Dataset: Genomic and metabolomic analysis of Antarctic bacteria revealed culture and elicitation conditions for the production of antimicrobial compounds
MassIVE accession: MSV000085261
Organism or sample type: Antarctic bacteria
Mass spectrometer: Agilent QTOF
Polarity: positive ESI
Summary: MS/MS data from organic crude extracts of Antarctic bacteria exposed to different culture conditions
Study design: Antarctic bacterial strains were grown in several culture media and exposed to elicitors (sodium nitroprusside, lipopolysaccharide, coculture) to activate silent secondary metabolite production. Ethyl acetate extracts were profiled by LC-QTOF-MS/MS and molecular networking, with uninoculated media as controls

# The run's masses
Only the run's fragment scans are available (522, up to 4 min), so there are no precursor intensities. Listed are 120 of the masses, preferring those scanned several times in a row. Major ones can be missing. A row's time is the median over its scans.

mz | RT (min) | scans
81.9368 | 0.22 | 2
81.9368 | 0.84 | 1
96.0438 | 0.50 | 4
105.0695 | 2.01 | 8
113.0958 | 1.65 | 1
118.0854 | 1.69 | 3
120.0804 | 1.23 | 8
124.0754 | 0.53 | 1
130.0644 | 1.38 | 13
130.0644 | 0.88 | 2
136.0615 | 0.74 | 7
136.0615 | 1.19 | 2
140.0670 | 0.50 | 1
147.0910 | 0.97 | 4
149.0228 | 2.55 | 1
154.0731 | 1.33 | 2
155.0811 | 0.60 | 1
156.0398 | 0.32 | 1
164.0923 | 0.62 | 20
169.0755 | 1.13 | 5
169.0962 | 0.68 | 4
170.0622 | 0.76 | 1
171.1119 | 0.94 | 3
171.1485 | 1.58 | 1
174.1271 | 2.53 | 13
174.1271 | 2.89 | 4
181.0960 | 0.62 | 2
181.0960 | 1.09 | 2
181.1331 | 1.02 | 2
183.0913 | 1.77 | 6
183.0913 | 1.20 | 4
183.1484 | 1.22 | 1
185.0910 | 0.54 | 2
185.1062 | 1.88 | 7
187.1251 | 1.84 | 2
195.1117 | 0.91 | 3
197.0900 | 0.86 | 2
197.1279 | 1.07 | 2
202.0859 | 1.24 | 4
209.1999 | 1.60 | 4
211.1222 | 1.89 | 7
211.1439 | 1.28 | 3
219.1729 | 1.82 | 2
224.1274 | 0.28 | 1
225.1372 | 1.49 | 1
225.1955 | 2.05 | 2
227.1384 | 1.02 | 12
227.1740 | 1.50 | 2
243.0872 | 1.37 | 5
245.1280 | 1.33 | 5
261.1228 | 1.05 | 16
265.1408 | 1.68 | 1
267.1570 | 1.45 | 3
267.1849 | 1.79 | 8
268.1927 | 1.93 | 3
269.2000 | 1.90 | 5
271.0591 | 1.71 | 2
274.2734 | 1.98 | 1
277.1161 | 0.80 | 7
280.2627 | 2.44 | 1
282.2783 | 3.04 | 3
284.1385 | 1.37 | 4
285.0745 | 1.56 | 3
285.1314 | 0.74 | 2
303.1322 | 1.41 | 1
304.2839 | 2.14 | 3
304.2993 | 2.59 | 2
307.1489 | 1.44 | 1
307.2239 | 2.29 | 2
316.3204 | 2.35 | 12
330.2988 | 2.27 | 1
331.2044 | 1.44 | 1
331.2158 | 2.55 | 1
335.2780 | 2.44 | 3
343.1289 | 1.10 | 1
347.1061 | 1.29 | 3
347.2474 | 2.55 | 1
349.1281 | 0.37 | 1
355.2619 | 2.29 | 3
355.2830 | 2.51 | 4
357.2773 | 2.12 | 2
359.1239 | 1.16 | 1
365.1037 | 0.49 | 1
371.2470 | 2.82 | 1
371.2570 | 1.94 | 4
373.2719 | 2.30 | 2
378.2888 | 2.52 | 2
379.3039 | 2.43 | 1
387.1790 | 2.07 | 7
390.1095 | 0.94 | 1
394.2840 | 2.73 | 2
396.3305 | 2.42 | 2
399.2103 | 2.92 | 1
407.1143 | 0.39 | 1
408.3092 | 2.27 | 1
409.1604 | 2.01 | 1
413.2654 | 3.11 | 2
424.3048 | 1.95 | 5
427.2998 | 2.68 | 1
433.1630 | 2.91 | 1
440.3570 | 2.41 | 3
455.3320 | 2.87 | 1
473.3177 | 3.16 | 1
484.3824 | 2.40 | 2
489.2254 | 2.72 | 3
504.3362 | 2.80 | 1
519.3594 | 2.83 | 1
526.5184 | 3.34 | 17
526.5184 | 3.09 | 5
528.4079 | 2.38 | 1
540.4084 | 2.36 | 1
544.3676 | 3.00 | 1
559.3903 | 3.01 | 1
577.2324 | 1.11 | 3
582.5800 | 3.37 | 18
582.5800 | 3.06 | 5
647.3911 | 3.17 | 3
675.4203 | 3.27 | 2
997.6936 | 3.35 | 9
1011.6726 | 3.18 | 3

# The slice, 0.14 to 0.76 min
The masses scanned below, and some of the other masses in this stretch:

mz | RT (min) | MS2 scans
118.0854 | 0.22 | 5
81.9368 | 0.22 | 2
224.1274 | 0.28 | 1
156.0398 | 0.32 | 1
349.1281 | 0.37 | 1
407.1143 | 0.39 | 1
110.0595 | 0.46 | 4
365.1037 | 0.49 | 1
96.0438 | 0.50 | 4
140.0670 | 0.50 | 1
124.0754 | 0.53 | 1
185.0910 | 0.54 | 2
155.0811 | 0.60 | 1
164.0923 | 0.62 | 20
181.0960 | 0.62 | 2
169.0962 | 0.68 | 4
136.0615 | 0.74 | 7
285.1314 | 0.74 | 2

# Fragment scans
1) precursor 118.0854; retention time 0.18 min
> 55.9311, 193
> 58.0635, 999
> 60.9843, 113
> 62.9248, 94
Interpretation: The ion is C5H12NO2+.
Peak formulas, by exact mass:
  58.0635 = C3H8N+ (C2H4O2 lost)

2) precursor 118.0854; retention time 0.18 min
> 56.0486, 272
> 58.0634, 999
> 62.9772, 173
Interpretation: The ion is C5H12NO2+.
Peak formulas, by exact mass:
  56.0486 = C3H6N+ (C2H6O2 lost)
  58.0634 = C3H8N+ (C2H4O2 lost)

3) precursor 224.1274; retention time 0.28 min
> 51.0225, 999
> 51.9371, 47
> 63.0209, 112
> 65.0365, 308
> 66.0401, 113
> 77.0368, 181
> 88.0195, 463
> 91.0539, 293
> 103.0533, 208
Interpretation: The ion is C12H18NO3+.
Peak formulas, by exact mass:
  51.0225 = C4H3+ (C8H15NO3 lost)
  77.0368 = C6H5+ (C6H13NO3 lost)
  91.0539 = C7H7+ (C5H11NO3 lost)
  103.0533 = C8H7+ (C4H11NO3 lost)

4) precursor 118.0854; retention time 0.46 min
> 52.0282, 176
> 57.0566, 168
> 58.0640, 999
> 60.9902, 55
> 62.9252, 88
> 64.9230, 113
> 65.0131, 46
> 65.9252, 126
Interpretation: The ion is C5H12NO2+.
Peak formulas, by exact mass:
  58.0640 = C3H8N+ (C2H4O2 lost)

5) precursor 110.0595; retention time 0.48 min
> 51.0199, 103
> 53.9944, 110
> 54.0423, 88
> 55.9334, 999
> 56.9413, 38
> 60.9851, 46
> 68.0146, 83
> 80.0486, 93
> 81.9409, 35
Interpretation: The ion is C6H8NO+. Some main peaks are unassigned, so the spectrum may be mixed.

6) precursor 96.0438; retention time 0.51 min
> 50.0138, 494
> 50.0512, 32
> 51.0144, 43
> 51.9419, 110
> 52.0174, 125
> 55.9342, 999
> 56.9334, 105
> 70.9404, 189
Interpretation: The ion is C5H6NO+. This scan alone may not settle the call. Some main peaks are unassigned, so the spectrum may be mixed.

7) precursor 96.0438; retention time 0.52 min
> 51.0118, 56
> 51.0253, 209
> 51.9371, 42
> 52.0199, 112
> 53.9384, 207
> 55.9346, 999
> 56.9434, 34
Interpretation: The ion is C5H6NO+. This scan alone may not settle the call. Some main peaks are unassigned, so the spectrum may be mixed.

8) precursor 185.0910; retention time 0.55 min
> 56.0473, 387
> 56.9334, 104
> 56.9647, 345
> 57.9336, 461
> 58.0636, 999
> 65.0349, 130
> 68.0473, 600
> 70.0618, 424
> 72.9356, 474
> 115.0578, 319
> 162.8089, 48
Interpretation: Tentatively pentizidone, CC(=O)C=C(C)NC1CON=C1O (C8H12N2O3, [M+H]+).

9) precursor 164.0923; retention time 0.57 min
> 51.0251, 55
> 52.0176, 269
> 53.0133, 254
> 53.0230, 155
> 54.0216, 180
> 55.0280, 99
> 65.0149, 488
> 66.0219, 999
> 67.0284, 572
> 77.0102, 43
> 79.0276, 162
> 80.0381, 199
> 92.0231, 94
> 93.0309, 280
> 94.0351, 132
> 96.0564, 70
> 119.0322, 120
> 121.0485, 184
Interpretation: Likely 6-dimethylaminopurine, CN(C)c1ncnc2nc[nH]c12 (C7H9N5, [M+H]+).
Structure candidates for C7H9N5 [M+H]+, most likely first:
  6-dimethylaminopurine, CN(C)c1ncnc2nc[nH]c12 0.87
  something else 0.13
Peak formulas, by exact mass:
  52.0176 = C3H2N+ (C4H8N4 lost)
  53.0133 = C2HN2+ (C5H9N3 lost)
  55.0280 = C2H3N2+ (C5H7N3 lost)
  67.0284 = C3H3N2+ (C4H7N3 lost)
  79.0276 = C4H3N2+ (C3H7N3 lost)
  92.0231 = C4H2N3+ (C3H8N2 lost)
  96.0564 = C4H6N3+ (C3H4N2 lost)

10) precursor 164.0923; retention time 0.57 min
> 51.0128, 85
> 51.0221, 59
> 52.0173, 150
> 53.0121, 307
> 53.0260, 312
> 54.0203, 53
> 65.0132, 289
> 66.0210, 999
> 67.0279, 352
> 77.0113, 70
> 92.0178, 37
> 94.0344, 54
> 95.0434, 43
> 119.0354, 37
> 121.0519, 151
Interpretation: Likely 6-dimethylaminopurine, CN(C)c1ncnc2nc[nH]c12 (C7H9N5, [M+H]+).
Structure candidates for C7H9N5 [M+H]+, most likely first:
  6-dimethylaminopurine, CN(C)c1ncnc2nc[nH]c12 0.85
  something else 0.15
Peak formulas, by exact mass:
  51.0221 = C4H3+ (C3H7N5 lost)
  52.0173 = C3H2N+ (C4H8N4 lost)
  53.0121 = C2HN2+ (C5H9N3 lost)
  65.0132 = C3HN2+ (C4H9N3 lost)
  67.0279 = C3H3N2+ (C4H7N3 lost)
  121.0519 = C5H5N4+ (C2H5N lost)

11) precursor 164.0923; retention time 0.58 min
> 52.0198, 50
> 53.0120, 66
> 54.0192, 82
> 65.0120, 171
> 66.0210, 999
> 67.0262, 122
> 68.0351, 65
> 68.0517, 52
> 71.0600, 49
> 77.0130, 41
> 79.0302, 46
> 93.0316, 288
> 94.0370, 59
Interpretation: Likely 6-dimethylaminopurine, CN(C)c1ncnc2nc[nH]c12 (C7H9N5, [M+H]+).
Structure candidates for C7H9N5 [M+H]+, most likely first:
  6-dimethylaminopurine, CN(C)c1ncnc2nc[nH]c12 0.87
  something else 0.13
Peak formulas, by exact mass:
  53.0120 = C2HN2+ (C5H9N3 lost)
  65.0120 = C3HN2+ (C4H9N3 lost)
  71.0600 = C3H7N2+ (C4H3N3 lost)
  77.0130 = C4HN2+ (C3H9N3 lost)
  79.0302 = C4H3N2+ (C3H7N3 lost)

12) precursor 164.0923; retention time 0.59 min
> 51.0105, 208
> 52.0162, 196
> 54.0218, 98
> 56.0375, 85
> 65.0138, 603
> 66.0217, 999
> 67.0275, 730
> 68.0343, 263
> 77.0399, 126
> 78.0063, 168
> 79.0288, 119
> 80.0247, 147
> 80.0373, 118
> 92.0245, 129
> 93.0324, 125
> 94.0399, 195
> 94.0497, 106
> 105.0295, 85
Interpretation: Likely 6-dimethylaminopurine, CN(C)c1ncnc2nc[nH]c12 (C7H9N5, [M+H]+).
Structure candidates for C7H9N5 [M+H]+, most likely first:
  6-dimethylaminopurine, CN(C)c1ncnc2nc[nH]c12 0.84
  something else 0.16
Peak formulas, by exact mass:
  65.0138 = C3HN2+ (C4H9N3 lost)
  67.0275 = C3H3N2+ (C4H7N3 lost)
  79.0288 = C4H3N2+ (C3H7N3 lost)
  80.0247 = C3H2N3+ (C4H8N2 lost)
  92.0245 = C4H2N3+ (C3H8N2 lost)
  94.0399 = C4H4N3+ (C3H6N2 lost)

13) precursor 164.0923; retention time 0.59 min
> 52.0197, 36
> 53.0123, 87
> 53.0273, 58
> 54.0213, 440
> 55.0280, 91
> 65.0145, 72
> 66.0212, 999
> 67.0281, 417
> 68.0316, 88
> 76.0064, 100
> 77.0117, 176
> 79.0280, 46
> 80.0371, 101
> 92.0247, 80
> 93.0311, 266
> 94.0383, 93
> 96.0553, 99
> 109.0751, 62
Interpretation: Likely 6-dimethylaminopurine, CN(C)c1ncnc2nc[nH]c12 (C7H9N5, [M+H]+).
Structure candidates for C7H9N5 [M+H]+, most likely first:
  6-dimethylaminopurine, CN(C)c1ncnc2nc[nH]c12 0.86
  something else 0.14
Peak formulas, by exact mass:
  53.0123 = C2HN2+ (C5H9N3 lost)
  55.0280 = C2H3N2+ (C5H7N3 lost)
  65.0145 = C3HN2+ (C4H9N3 lost)
  67.0281 = C3H3N2+ (C4H7N3 lost)
  77.0117 = C4HN2+ (C3H9N3 lost)
  79.0280 = C4H3N2+ (C3H7N3 lost)
  92.0247 = C4H2N3+ (C3H8N2 lost)
  94.0383 = C4H4N3+ (C3H6N2 lost)
  96.0553 = C4H6N3+ (C3H4N2 lost)
  109.0751 = C6H9N2+ (CHN3 lost)

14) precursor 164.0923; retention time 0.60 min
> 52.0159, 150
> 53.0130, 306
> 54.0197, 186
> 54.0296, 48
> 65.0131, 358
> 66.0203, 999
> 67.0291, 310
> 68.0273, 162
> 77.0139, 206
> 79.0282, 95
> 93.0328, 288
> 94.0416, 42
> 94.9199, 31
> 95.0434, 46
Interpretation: Likely 6-dimethylaminopurine, CN(C)c1ncnc2nc[nH]c12 (C7H9N5, [M+H]+).
Structure candidates for C7H9N5 [M+H]+, most likely first:
  6-dimethylaminopurine, CN(C)c1ncnc2nc[nH]c12 0.87
  something else 0.13
Peak formulas, by exact mass:
  53.0130 = C2HN2+ (C5H9N3 lost)
  65.0131 = C3HN2+ (C4H9N3 lost)
  67.0291 = C3H3N2+ (C4H7N3 lost)
  77.0139 = C4HN2+ (C3H9N3 lost)
  79.0282 = C4H3N2+ (C3H7N3 lost)

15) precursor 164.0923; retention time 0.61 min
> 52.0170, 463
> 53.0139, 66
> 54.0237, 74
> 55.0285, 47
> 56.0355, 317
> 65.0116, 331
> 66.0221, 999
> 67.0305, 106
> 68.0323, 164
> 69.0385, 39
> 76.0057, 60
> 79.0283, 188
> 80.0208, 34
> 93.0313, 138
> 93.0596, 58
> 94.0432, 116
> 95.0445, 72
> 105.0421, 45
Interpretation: Likely 6-dimethylaminopurine, CN(C)c1ncnc2nc[nH]c12 (C7H9N5, [M+H]+).
Structure candidates for C7H9N5 [M+H]+, most likely first:
  6-dimethylaminopurine, CN(C)c1ncnc2nc[nH]c12 0.85
  something else 0.15
Peak formulas, by exact mass:
  52.0170 = C3H2N+ (C4H8N4 lost)
  53.0139 = C2HN2+ (C5H9N3 lost)
  55.0285 = C2H3N2+ (C5H7N3 lost)
  65.0116 = C3HN2+ (C4H9N3 lost)
  67.0305 = C3H3N2+ (C4H7N3 lost)
  79.0283 = C4H3N2+ (C3H7N3 lost)

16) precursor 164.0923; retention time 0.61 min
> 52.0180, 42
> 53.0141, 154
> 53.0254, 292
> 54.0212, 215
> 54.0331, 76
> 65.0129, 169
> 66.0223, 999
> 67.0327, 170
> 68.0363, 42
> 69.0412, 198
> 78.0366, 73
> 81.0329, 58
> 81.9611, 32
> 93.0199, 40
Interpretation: Likely formula C7H9N5 ([M+H]+, ion C7H10N5+).
Structure candidates for C7H9N5 [M+H]+, most likely first:
  6-dimethylaminopurine, CN(C)c1ncnc2nc[nH]c12 0.24
  something else 0.76
Peak formulas, by exact mass:
  52.0180 = C3H2N+ (C4H8N4 lost)
  53.0141 = C2HN2+ (C5H9N3 lost)
  54.0331 = C3H4N+ (C4H6N4 lost)
  65.0129 = C3HN2+ (C4H9N3 lost)

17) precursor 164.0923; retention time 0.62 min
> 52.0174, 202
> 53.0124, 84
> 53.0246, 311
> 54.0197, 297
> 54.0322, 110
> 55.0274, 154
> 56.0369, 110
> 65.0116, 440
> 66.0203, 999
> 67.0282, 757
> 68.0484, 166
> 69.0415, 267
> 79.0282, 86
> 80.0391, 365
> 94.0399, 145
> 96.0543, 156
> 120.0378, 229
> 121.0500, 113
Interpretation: Likely 6-dimethylaminopurine, CN(C)c1ncnc2nc[nH]c12 (C7H9N5, [M+H]+).
Structure candidates for C7H9N5 [M+H]+, most likely first:
  6-dimethylaminopurine, CN(C)c1ncnc2nc[nH]c12 0.85
  something else 0.15
Peak formulas, by exact mass:
  52.0174 = C3H2N+ (C4H8N4 lost)
  53.0124 = C2HN2+ (C5H9N3 lost)
  54.0322 = C3H4N+ (C4H6N4 lost)
  55.0274 = C2H3N2+ (C5H7N3 lost)
  65.0116 = C3HN2+ (C4H9N3 lost)
  67.0282 = C3H3N2+ (C4H7N3 lost)
  68.0484 = C4H6N+ (C3H4N4 lost)
  79.0282 = C4H3N2+ (C3H7N3 lost)
  94.0399 = C4H4N3+ (C3H6N2 lost)
  96.0543 = C4H6N3+ (C3H4N2 lost)
  121.0500 = C5H5N4+ (C2H5N lost)

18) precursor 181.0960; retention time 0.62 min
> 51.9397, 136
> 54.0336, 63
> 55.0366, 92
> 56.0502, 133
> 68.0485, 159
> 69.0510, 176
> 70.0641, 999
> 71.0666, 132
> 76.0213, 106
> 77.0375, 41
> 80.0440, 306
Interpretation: The ion is C9H13N2O2+. This scan alone may not settle the call.
Peak formulas, by exact mass:
  54.0336 = C3H4N+ (C6H9NO2 lost)
  56.0502 = C3H6N+ (C6H7NO2 lost)
  68.0485 = C4H6N+ (C5H7NO2 lost)
  70.0641 = C4H8N+ (C5H5NO2 lost)
  77.0375 = C6H5+ (C3H8N2O2 lost)

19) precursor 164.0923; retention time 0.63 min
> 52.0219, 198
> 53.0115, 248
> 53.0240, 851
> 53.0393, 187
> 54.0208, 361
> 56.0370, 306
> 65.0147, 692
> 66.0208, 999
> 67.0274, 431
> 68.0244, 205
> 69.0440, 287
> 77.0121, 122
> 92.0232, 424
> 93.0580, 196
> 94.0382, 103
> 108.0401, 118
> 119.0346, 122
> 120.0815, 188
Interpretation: Likely 6-dimethylaminopurine, CN(C)c1ncnc2nc[nH]c12 (C7H9N5, [M+H]+).
Structure candidates for C7H9N5 [M+H]+, most likely first:
  6-dimethylaminopurine, CN(C)c1ncnc2nc[nH]c12 0.83
  something else 0.17
Peak formulas, by exact mass:
  53.0393 = C4H5+ (C3H5N5 lost)
  65.0147 = C3HN2+ (C4H9N3 lost)
  67.0274 = C3H3N2+ (C4H7N3 lost)
  69.0440 = C3H5N2+ (C4H5N3 lost)
  77.0121 = C4HN2+ (C3H9N3 lost)
  92.0232 = C4H2N3+ (C3H8N2 lost)
  94.0382 = C4H4N3+ (C3H6N2 lost)
  119.0346 = C5H3N4+ (C2H7N lost)

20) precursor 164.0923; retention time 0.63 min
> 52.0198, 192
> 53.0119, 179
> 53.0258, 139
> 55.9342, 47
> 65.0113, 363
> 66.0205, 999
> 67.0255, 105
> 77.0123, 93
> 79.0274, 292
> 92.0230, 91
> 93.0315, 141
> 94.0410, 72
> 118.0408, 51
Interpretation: Likely 6-dimethylaminopurine, CN(C)c1ncnc2nc[nH]c12 (C7H9N5, [M+H]+).
Structure candidates for C7H9N5 [M+H]+, most likely first:
  6-dimethylaminopurine, CN(C)c1ncnc2nc[nH]c12 0.87
  something else 0.13
Peak formulas, by exact mass:
  53.0119 = C2HN2+ (C5H9N3 lost)
  77.0123 = C4HN2+ (C3H9N3 lost)
  79.0274 = C4H3N2+ (C3H7N3 lost)
  92.0230 = C4H2N3+ (C3H8N2 lost)
  94.0410 = C4H4N3+ (C3H6N2 lost)
  118.0408 = C6H4N3+ (CH6N2 lost)

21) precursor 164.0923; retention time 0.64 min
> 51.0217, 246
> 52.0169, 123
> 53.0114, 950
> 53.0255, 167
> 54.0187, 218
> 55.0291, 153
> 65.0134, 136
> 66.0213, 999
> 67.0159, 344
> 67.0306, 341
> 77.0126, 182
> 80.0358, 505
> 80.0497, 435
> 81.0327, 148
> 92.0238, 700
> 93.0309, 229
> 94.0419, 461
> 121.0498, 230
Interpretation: Likely 6-dimethylaminopurine, CN(C)c1ncnc2nc[nH]c12 (C7H9N5, [M+H]+).
Structure candidates for C7H9N5 [M+H]+, most likely first:
  6-dimethylaminopurine, CN(C)c1ncnc2nc[nH]c12 0.83
  something else 0.17
Peak formulas, by exact mass:
  51.0217 = C4H3+ (C3H7N5 lost)
  52.0169 = C3H2N+ (C4H8N4 lost)
  55.0291 = C2H3N2+ (C5H7N3 lost)
  65.0134 = C3HN2+ (C4H9N3 lost)
  77.0126 = C4HN2+ (C3H9N3 lost)
  80.0497 = C5H6N+ (C2H4N4 lost)
  92.0238 = C4H2N3+ (C3H8N2 lost)
  121.0498 = C5H5N4+ (C2H5N lost)

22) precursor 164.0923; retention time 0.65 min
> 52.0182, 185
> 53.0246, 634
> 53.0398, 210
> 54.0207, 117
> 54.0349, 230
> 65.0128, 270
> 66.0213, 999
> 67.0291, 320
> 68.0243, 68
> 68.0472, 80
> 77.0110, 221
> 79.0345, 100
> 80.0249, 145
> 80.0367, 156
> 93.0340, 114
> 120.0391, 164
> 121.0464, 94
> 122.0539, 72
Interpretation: Likely 6-dimethylaminopurine, CN(C)c1ncnc2nc[nH]c12 (C7H9N5, [M+H]+).
Structure candidates for C7H9N5 [M+H]+, most likely first:
  6-dimethylaminopurine, CN(C)c1ncnc2nc[nH]c12 0.71
  something else 0.29
Peak formulas, by exact mass:
  52.0182 = C3H2N+ (C4H8N4 lost)
  53.0398 = C4H5+ (C3H5N5 lost)
  54.0349 = C3H4N+ (C4H6N4 lost)
  65.0128 = C3HN2+ (C4H9N3 lost)
  67.0291 = C3H3N2+ (C4H7N3 lost)
  80.0249 = C3H2N3+ (C4H8N2 lost)

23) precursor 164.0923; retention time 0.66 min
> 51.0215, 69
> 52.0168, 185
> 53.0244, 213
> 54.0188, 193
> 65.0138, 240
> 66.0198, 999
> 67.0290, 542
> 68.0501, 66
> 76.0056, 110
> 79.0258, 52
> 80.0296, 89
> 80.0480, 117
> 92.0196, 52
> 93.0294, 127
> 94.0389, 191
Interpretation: Likely 6-dimethylaminopurine, CN(C)c1ncnc2nc[nH]c12 (C7H9N5, [M+H]+).
Structure candidates for C7H9N5 [M+H]+, most likely first:
  6-dimethylaminopurine, CN(C)c1ncnc2nc[nH]c12 0.86
  something else 0.14
Peak formulas, by exact mass:
  51.0215 = C4H3+ (C3H7N5 lost)
  52.0168 = C3H2N+ (C4H8N4 lost)
  65.0138 = C3HN2+ (C4H9N3 lost)
  67.0290 = C3H3N2+ (C4H7N3 lost)
  68.0501 = C4H6N+ (C3H4N4 lost)
  80.0480 = C5H6N+ (C2H4N4 lost)
  94.0389 = C4H4N3+ (C3H6N2 lost)

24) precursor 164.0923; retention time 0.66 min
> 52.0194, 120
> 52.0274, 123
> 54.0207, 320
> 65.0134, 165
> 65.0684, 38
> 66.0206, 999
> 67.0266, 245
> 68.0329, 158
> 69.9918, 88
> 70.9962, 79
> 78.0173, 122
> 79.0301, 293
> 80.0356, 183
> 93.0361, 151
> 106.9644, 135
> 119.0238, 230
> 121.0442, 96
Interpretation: Likely 6-dimethylaminopurine, CN(C)c1ncnc2nc[nH]c12 (C7H9N5, [M+H]+).
Structure candidates for C7H9N5 [M+H]+, most likely first:
  6-dimethylaminopurine, CN(C)c1ncnc2nc[nH]c12 0.75
  N,N-dimethylpurin-4-amine, CN(C)C12N=CN=CC1=NC=N2 0.05
  something else 0.20
Peak formulas, by exact mass:
  52.0194 = C3H2N+ (C4H8N4 lost)
  65.0134 = C3HN2+ (C4H9N3 lost)
  79.0301 = C4H3N2+ (C3H7N3 lost)

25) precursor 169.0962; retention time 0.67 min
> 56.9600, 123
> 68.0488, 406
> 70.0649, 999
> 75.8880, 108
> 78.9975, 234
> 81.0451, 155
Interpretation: Likely formula C8H12N2O2 ([M+H]+, ion C8H13N2O2+).
Structure candidates for C8H12N2O2 [M+H]+, most likely first:
  Cyclo(-Ala-Pro), CC1N=C(O)C2CCCN2C1=O 0.41
  something else 0.59
Peak formulas, by exact mass:
  68.0488 = C4H6N+ (C4H7NO2 lost)
  70.0649 = C4H8N+ (C4H5NO2 lost)
  81.0451 = C4H5N2+ (C4H8O2 lost)

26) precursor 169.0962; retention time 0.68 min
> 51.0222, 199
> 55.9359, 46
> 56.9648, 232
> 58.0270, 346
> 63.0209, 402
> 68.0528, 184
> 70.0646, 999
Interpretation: Likely formula C8H12N2O2 ([M+H]+, ion C8H13N2O2+).
Structure candidates for C8H12N2O2 [M+H]+, most likely first:
  Cyclo(-Ala-Pro), CC1N=C(O)C2CCCN2C1=O 0.27
  CN1CC(=O)N2CCCC2C1=O 0.07
  something else 0.66
Peak formulas, by exact mass:
  51.0222 = C4H3+ (C4H10N2O2 lost)
  58.0270 = C2H4NO+ (C6H9NO lost)
  70.0646 = C4H8N+ (C4H5NO2 lost)

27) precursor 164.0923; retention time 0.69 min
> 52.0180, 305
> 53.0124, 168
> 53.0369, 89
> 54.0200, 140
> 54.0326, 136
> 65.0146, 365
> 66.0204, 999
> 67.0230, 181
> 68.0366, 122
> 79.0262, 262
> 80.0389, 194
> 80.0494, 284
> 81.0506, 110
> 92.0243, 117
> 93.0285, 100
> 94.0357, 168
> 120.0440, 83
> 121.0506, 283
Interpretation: Tentatively 6-dimethylaminopurine, CN(C)c1ncnc2nc[nH]c12 (C7H9N5, [M+H]+).
Structure candidates for C7H9N5 [M+H]+, most likely first:
  6-dimethylaminopurine, CN(C)c1ncnc2nc[nH]c12 0.67
  N,N-dimethylpurin-9-amine, CN(C)n1cnc2cncnc21 0.05
  something else 0.28
Peak formulas, by exact mass:
  52.0180 = C3H2N+ (C4H8N4 lost)
  53.0124 = C2HN2+ (C5H9N3 lost)
  53.0369 = C4H5+ (C3H5N5 lost)
  54.0326 = C3H4N+ (C4H6N4 lost)
  65.0146 = C3HN2+ (C4H9N3 lost)
  80.0494 = C5H6N+ (C2H4N4 lost)
  92.0243 = C4H2N3+ (C3H8N2 lost)
  121.0506 = C5H5N4+ (C2H5N lost)

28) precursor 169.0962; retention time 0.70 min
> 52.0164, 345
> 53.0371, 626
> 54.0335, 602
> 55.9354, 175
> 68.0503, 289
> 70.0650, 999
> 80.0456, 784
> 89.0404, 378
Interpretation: Likely formula C8H12N2O2 ([M+H]+, ion C8H13N2O2+).
Structure candidates for C8H12N2O2 [M+H]+, most likely first:
  6,7-dihydroxy-4-azaspiro[2.5]octane-8-carbonitrile, N#CC1C(O)C(O)CNC12CC2 0.42
  something else 0.58
Peak formulas, by exact mass:
  52.0164 = C3H2N+ (C5H11NO2 lost)
  53.0371 = C4H5+ (C4H8N2O2 lost)
  54.0335 = C3H4N+ (C5H9NO2 lost)
  68.0503 = C4H6N+ (C4H7NO2 lost)
  70.0650 = C4H8N+ (C4H5NO2 lost)

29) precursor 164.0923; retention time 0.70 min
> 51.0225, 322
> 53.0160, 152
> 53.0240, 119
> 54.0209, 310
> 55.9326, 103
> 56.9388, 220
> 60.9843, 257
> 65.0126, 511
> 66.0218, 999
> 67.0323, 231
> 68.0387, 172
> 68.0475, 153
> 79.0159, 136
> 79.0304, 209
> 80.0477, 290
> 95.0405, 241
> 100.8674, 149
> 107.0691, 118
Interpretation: Likely formula C7H9N5 ([M+H]+, ion C7H10N5+).
Structure candidates, most likely first:
  3-ethyl-[1,2,4]triazolo[4,3-b]pyridazin-8-amine, CCc1nnc2c(N)ccnn12 as [M+H]+ 0.09
  3,9-dimethyladenine, Cn1cnc2c(N)nc[n+](C)c21 as [M]+ 0.05
  something else 0.86
Peak formulas, by exact mass:
  51.0225 = C4H3+ (C3H7N5 lost)
  65.0126 = C3HN2+ (C4H9N3 lost)
  79.0304 = C4H3N2+ (C3H7N3 lost)
  80.0477 = C5H6N+ (C2H4N4 lost)

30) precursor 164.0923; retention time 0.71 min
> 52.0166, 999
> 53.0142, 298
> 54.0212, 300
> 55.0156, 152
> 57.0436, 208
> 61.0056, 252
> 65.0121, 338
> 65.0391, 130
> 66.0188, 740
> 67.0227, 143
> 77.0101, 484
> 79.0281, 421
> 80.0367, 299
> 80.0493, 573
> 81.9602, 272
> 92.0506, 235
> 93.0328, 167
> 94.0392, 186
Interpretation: Likely formula C7H9N5 ([M+H]+, ion C7H10N5+).
Peak formulas, by exact mass:
  52.0166 = C3H2N+ (C4H8N4 lost)
  53.0142 = C2HN2+ (C5H9N3 lost)
  57.0436 = C2H5N2+ (C5H5N3 lost)
  65.0121 = C3HN2+ (C4H9N3 lost)
  79.0281 = C4H3N2+ (C3H7N3 lost)
  80.0493 = C5H6N+ (C2H4N4 lost)
  94.0392 = C4H4N3+ (C3H6N2 lost)

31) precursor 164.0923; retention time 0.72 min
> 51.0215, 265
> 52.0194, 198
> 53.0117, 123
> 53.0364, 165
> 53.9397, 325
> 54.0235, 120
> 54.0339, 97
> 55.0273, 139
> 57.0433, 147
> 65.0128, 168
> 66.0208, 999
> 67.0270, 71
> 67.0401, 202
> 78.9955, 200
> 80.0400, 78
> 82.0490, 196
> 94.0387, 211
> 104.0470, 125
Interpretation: Likely formula C7H9N5 ([M+H]+, ion C7H10N5+).
Structure candidates, most likely first:
  6-dimethylaminopurine, CN(C)c1ncnc2nc[nH]c12 as [M+H]+ 0.29
  3-ethyl-[1,2,4]triazolo[4,3-b]pyridazin-8-amine, CCc1nnc2c(N)ccnn12 as [M+H]+ 0.06
  3,9-dimethyladenine, Cn1cnc2c(N)nc[n+](C)c21 as [M]+ 0.05
  something else 0.60
Peak formulas, by exact mass:
  51.0215 = C4H3+ (C3H7N5 lost)
  52.0194 = C3H2N+ (C4H8N4 lost)
  53.0117 = C2HN2+ (C5H9N3 lost)
  54.0339 = C3H4N+ (C4H6N4 lost)
  55.0273 = C2H3N2+ (C5H7N3 lost)
  57.0433 = C2H5N2+ (C5H5N3 lost)
  65.0128 = C3HN2+ (C4H9N3 lost)
  94.0387 = C4H4N3+ (C3H6N2 lost)

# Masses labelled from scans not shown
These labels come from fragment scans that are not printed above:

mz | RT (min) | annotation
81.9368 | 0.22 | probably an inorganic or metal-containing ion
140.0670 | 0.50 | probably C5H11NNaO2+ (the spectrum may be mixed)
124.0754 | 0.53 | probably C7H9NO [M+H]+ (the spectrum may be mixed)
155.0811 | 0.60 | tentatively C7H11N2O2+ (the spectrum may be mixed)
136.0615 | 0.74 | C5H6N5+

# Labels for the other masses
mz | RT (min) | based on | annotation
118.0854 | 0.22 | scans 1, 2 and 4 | C5H12NO2+
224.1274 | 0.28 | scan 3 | C12H18NO3+
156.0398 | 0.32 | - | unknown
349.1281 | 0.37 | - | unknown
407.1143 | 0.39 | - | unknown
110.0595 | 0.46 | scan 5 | probably C6H8NO+ (the spectrum may be mixed)
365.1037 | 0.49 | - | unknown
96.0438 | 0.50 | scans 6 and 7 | probably C5H6NO+ (the spectrum may be mixed)
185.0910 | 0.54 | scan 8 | tentatively pentizidone, C8H12N2O3 [M+H]+
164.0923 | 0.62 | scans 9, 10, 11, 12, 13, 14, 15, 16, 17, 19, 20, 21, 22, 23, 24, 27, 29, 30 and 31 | likely 6-dimethylaminopurine, C7H9N5 [M+H]+
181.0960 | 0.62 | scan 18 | probably C9H13N2O2+
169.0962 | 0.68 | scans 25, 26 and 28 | probably C8H12N2O2 [M+H]+
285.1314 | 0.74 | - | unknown